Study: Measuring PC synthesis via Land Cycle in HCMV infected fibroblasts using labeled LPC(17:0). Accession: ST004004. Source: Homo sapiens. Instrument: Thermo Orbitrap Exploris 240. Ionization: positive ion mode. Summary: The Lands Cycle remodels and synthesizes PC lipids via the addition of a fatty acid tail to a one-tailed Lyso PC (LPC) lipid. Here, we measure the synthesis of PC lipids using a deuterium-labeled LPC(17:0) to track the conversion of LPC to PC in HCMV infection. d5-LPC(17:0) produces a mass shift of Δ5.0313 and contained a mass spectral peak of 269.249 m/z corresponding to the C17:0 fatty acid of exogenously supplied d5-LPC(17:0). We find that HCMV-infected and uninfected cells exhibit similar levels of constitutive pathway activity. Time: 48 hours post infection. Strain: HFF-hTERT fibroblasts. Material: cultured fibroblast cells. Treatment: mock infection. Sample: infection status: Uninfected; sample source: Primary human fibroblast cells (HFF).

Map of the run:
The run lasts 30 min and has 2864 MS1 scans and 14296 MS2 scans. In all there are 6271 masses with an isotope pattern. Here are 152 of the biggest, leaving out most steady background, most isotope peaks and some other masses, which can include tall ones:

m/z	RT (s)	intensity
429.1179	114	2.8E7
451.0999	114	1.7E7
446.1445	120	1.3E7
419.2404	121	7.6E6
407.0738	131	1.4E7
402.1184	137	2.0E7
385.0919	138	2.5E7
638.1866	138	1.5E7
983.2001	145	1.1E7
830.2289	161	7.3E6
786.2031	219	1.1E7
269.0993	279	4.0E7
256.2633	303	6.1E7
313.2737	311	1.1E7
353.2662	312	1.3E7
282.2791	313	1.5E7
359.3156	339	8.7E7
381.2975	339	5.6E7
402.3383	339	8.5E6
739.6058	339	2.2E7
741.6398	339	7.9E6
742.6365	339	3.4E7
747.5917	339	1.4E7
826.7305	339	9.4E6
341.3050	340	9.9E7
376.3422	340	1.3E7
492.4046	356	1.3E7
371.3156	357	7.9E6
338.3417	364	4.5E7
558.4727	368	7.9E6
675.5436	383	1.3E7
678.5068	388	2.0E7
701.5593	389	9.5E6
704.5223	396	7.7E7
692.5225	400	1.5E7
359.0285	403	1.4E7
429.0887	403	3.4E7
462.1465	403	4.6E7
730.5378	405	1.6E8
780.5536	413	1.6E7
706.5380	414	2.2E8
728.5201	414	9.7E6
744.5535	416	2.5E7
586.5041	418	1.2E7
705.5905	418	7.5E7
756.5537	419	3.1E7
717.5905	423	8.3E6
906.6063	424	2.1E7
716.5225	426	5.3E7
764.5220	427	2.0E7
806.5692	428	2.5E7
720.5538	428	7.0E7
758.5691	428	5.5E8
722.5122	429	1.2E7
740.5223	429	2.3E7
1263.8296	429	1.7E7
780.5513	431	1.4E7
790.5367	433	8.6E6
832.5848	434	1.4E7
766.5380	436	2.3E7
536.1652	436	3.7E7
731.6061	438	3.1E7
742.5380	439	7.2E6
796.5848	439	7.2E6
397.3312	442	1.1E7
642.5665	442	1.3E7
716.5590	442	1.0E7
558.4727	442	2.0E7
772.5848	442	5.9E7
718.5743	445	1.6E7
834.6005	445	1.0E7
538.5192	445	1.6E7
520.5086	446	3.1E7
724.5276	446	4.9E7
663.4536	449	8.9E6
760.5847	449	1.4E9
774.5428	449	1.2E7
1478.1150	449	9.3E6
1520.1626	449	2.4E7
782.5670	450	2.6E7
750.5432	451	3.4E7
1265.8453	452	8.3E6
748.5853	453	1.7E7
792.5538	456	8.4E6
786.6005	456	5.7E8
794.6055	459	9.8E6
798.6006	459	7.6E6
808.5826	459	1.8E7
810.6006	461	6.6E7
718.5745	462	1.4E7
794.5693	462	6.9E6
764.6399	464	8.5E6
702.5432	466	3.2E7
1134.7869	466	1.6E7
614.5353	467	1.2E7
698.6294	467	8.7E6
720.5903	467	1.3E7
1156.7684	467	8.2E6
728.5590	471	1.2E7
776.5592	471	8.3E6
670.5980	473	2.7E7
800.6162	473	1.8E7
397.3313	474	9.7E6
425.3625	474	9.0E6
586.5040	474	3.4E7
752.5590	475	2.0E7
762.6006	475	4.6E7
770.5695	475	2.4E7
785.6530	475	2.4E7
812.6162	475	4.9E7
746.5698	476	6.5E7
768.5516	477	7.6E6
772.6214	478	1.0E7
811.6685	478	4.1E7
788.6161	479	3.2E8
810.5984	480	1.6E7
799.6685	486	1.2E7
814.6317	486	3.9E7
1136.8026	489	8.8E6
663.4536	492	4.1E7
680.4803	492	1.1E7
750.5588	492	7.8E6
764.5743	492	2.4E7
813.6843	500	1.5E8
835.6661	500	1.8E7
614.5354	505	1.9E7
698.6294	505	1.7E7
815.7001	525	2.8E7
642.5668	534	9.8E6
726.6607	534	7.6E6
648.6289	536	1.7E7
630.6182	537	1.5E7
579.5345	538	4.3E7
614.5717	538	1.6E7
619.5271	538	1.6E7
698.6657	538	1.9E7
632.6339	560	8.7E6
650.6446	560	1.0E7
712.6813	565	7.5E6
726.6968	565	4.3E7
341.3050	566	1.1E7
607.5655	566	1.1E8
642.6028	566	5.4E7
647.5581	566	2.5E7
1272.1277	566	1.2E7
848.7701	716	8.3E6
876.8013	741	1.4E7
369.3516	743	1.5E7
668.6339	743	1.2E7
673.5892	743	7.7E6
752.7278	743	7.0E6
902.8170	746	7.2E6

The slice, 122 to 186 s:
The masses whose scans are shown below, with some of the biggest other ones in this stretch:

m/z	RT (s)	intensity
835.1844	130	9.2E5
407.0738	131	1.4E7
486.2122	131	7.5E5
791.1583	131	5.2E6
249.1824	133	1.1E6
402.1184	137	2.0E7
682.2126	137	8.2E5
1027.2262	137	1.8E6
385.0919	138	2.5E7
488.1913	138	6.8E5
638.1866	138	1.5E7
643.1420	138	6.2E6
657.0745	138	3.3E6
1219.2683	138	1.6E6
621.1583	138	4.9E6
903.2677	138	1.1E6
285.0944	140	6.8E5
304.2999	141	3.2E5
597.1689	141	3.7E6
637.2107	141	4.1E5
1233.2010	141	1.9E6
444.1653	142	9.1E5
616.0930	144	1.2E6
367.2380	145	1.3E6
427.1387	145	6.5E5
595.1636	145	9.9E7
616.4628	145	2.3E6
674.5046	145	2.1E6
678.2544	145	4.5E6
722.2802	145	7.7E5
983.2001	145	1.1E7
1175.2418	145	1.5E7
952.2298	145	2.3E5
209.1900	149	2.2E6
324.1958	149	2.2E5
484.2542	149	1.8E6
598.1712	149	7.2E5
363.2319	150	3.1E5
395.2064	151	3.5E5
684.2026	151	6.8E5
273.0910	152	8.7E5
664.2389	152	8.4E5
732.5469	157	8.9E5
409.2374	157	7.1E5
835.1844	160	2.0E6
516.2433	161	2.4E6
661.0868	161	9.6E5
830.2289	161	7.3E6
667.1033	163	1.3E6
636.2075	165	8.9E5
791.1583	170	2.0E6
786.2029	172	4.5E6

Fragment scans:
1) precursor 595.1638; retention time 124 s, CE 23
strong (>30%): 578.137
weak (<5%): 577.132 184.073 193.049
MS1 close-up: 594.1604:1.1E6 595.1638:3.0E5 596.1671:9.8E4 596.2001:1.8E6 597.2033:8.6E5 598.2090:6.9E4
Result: Ion formula probably C30H28NO12+. The selected precursor is its M+1 isotope peak.

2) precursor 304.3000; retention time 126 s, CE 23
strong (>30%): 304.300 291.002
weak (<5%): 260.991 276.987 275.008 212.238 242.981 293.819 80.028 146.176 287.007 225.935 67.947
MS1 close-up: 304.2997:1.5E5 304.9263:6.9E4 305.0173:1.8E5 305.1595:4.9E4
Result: Ion formula probably C21H38N+.

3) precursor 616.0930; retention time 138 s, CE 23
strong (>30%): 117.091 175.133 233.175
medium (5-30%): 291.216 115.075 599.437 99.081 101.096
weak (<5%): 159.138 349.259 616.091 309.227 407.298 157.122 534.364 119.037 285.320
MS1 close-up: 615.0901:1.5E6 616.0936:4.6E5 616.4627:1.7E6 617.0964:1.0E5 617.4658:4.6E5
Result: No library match. No formula scored well. The spectrum may be mixed.

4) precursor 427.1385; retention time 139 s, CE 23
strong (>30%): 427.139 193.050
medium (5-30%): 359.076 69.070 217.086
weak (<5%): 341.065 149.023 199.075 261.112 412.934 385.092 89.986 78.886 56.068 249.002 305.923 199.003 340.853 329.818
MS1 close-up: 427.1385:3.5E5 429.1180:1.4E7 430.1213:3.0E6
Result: Likely formula C23H22O8 ([M+H]+, ion C23H23O8+).
Fragment ions: 427.139 = C23H23O8+ (precursor) | 359.076 = C18H15O8+ loss of C5H8 | 341.065 = C18H13O7+ loss of C5H10O | 261.112 = C15H17O4+ | 217.086 = C13H13O3+ | 199.075 = C13H11O2+ | 193.050 = C10H9O4+ | 149.023 = C8H5O3+ | 69.070 = C5H9+

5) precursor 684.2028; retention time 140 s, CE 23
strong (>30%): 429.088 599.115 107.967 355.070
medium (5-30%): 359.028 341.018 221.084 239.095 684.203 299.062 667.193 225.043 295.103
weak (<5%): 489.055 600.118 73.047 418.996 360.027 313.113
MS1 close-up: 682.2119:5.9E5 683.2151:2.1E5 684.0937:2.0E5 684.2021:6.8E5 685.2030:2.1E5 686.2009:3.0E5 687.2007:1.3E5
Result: Likely siloxane background ion.

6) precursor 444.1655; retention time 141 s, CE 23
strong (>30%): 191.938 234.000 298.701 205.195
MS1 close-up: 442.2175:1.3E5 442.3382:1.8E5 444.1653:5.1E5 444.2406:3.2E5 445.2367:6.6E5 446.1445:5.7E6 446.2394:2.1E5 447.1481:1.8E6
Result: Ion formula probably C23H26NO8+. This ion alone may not settle the call.

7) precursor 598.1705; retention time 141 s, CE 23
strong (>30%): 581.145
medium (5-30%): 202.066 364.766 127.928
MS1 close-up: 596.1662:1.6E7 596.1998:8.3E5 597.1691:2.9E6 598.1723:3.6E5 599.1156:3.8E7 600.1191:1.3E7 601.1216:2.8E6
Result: Ion formula probably C33H28NO10+.
Fragment ions: 581.145 = C33H25O10+ loss of NH3 | 202.066 = C15H8N+

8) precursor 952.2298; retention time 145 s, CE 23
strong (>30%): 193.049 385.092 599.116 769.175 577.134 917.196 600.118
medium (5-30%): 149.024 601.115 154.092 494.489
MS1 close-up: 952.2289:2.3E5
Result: Ion formula probably C48H42NO20+.
Fragment ions: 769.175 = C40H33O16+ | 600.118 = C24H26NO17+ | 577.134 = C30H25O12+ | 385.092 = C20H17O8+ | 193.049 = C10H9O4+ | 149.024 = C8H5O3+

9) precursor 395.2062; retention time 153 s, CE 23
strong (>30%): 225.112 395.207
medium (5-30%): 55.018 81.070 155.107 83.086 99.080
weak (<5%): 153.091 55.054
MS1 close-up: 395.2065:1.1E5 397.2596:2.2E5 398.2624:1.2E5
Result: Ion formula probably C21H31O7+.
Fragment ions: 395.207 = C21H31O7+ (precursor) | 225.112 = C12H17O4+ | 155.107 = C9H15O2+ | 153.091 = C9H13O2+ | 99.080 = C6H11O+ | 83.086 = C6H11+ | 81.070 = C6H9+ | 55.018 = C3H3O+

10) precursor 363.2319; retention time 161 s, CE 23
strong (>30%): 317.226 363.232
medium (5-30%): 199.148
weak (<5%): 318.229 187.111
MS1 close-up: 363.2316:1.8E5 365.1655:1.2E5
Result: Composition C25H31O2+; not identified further.
Fragment ions: 363.232 = C25H31O2+ (precursor) | 317.226 = C24H29+ loss of CH2O2 | 199.148 = C15H19+

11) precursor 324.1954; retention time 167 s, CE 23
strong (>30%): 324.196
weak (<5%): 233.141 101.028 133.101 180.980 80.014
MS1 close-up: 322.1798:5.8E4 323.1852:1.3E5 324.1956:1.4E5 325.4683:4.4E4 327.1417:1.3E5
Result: Ion formula probably C21H26NO2+.
Fragment ions: 324.196 = C21H26NO2+ (precursor) | 233.141 = C14H19NO2+• | 133.101 = C10H13+ | 80.014 = C4H2NO+

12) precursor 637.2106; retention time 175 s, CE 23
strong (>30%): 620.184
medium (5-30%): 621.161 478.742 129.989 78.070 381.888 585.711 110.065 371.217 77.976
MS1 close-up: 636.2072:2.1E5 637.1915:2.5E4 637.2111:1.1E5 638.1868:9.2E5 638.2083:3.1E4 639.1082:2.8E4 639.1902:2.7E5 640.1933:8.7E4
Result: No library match. Tentative formulas, best first: C33H32F3N4O4S+, score 0.10. Precursor loses NH3 to 620.184.

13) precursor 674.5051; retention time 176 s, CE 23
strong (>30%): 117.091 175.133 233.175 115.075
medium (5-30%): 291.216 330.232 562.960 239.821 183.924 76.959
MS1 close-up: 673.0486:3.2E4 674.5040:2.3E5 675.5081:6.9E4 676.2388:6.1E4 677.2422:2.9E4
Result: [M+NH4]+ of C33H68O12; best candidate, uncertain: PPG (11), CC(O)COC(C)COC(C)COC(C)COC(C)COC(C)COC(C)COC(C)COC(C)COC(C)COC(C)CO.
Structure candidates for C33H68O12 [M+NH4]+, most likely first: PPG (11), CC(O)COC(C)COC(C)COC(C)COC(C)COC(C)COC(C)COC(C)COC(C)COC(C)COC(C)CO, p=0.68 | something else, p=0.32
Fragment ions: 291.216 = C15H31O5+ | 233.175 = C12H25O4+ | 175.133 = C9H19O3+ | 117.091 = C6H13O2+ | 115.075 = C6H11O2+

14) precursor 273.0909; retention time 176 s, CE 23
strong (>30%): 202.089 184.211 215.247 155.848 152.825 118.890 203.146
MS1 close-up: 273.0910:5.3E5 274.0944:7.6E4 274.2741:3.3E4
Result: Ion formula probably C19H13O2+. This scan alone may not settle the call. Much of the strong signal is not assigned to this ion.

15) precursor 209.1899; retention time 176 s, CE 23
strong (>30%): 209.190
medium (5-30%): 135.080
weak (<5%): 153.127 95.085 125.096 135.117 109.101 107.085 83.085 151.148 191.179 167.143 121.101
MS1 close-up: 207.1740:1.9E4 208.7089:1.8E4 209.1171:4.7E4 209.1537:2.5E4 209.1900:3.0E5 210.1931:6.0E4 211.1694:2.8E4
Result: Composition C14H25O+; not identified further.
Fragment ions: 209.190 = C14H25O+ (precursor) | 191.179 = C14H23+ loss of H2O | 167.143 = C11H19O+ loss of C3H6 | 153.127 = C10H17O+ loss of C4H8 | 151.148 = C11H19+ loss of C3H6O | 135.117 = C10H15+ loss of C4H10O | 125.096 = C8H13O+ loss of C6H12 | 121.101 = C9H13+ loss of C5H12O | 109.101 = C8H13+ | 107.085 = C8H11+ | 95.085 = C7H11+ | 83.085 = C6H11+

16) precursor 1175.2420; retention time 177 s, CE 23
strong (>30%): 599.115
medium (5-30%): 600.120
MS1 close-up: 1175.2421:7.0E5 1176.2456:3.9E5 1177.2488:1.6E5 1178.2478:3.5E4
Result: Ion formula probably C60H48NaO24+. Much of the strong signal is not assigned to this ion.

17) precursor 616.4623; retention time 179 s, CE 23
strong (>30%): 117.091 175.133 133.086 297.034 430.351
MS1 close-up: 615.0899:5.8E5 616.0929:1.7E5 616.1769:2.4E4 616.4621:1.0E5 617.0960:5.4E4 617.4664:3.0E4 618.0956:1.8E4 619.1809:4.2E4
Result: Likely PPG (10), CC(O)COC(C)COC(C)COC(C)COC(C)COC(C)COC(C)COC(C)COC(C)COC(C)CO or a close isomer (C30H62O11, [M+NH4]+). Class: Organooxygen compounds. This scan alone may not settle the call. The spectrum may be mixed.
Structure candidates for C30H62O11 [M+NH4]+, most likely first: PPG (10), CC(O)COC(C)COC(C)COC(C)COC(C)COC(C)COC(C)COC(C)COC(C)COC(C)CO, p=0.43 | CC(O)COC(C)COC(C)COC(C)COC(C)COCC(C)OCC(C)OCC(C)OCC(C)OCC(C)O, p=0.09 | something else, p=0.48
Fragment ions: 175.133 = C9H19O3+ | 133.086 = C6H13O3+ | 117.091 = C6H13O2+

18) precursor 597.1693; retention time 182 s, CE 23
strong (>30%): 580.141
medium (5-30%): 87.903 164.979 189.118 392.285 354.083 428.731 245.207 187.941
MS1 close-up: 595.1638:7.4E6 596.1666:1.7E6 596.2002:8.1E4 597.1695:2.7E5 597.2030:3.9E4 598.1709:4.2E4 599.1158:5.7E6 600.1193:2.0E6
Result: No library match. No formula scored well. Precursor loses NH3 to 580.141.

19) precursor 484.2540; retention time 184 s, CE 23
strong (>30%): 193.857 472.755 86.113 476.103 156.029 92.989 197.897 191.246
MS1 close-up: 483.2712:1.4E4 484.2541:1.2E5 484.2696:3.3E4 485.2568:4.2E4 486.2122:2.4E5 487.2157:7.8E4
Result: Ion formula probably C24H38NO9+. Much of the strong signal is not assigned to this ion.

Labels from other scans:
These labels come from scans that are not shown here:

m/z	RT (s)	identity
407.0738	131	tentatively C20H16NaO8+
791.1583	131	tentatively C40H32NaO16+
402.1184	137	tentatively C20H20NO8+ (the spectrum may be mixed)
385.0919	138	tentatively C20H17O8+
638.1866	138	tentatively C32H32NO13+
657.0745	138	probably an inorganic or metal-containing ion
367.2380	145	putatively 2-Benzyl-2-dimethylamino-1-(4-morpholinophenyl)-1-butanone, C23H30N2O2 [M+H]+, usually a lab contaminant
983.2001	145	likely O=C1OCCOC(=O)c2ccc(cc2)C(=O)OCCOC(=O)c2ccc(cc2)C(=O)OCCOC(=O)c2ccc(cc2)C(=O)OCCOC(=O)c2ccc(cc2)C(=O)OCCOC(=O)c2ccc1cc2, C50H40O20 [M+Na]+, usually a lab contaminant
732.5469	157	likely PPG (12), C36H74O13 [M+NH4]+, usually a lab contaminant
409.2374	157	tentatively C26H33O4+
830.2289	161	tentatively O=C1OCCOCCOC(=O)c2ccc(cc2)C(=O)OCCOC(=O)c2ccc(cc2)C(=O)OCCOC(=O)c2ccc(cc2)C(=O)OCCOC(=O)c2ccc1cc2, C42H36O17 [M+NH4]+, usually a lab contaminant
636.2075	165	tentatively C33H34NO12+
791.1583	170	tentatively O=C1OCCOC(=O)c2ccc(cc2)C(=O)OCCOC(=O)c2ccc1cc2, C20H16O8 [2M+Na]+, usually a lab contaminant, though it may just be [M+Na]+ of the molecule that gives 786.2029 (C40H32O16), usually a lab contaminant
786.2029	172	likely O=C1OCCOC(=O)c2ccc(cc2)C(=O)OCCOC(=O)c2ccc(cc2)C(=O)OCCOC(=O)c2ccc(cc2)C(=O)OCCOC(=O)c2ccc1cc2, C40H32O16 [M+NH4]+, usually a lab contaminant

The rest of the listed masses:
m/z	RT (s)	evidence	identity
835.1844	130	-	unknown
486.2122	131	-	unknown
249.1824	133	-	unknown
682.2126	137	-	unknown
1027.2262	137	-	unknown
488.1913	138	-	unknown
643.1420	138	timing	probably [M+Na]+ of the molecule that gives 638.1866 (tentatively C32H28O13)
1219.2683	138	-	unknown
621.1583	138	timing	probably [M+H]+ of the molecule that gives 638.1866 (tentatively C32H28O13)
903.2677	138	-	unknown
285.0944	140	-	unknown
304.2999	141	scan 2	tentatively C21H38N+
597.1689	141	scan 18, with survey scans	probably an isotope peak of 594.1602
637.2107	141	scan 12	unknown
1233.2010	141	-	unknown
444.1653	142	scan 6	tentatively C23H26NO8+
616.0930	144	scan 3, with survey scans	probably an isotope peak of 615.0897
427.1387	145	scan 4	probably C23H22O8 [M+H]+
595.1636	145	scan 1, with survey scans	probably an isotope peak of 594.1602
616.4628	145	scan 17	likely PPG (10) or an isomer, C30H62O11 [M+NH4]+ (the spectrum may be mixed), usually a lab contaminant
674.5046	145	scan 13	tentatively PPG (11), C33H68O12 [M+NH4]+, usually a lab contaminant
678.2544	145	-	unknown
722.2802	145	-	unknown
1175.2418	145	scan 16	tentatively C60H48NaO24+ (the spectrum may be mixed)
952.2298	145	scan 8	tentatively C48H42NO20+
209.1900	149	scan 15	C14H25O+
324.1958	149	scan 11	tentatively C21H26NO2+
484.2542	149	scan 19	tentatively C24H38NO9+ (the spectrum may be mixed)
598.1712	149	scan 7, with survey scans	probably an isotope peak of 594.1602, and not the ion that its scan alone suggests
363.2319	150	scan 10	C25H31O2+
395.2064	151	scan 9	tentatively C21H31O7+
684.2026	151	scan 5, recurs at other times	probably a siloxane background ion (perhaps background, or a peak's tail)
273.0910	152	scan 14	tentatively C19H13O2+ (the spectrum may be mixed)
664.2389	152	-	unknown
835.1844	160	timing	probably [M+Na]+ of the molecule that gives 830.2289 (C42H36O17), usually a lab contaminant
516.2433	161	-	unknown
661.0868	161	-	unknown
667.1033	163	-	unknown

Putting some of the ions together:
- At 138 s, 3 masses probably come from one molecule, C32H28O13: 638.1866 [M+NH4]+, 621.1583 [M+H]+ and 643.1420 [M+Na]+.
- At 161 s, 2 masses probably come from one molecule, tentatively O=C1OCCOCCOC(=O)c2ccc(cc2)C(=O)OCCOC(=O)c2ccc(cc2)C(=O)OCCOC(=O)c2ccc(cc2)C(=O)OCCOC(=O)c2ccc1cc2 (C42H36O17), usually a lab contaminant: 830.2289 [M+NH4]+ and 835.1844 [M+Na]+.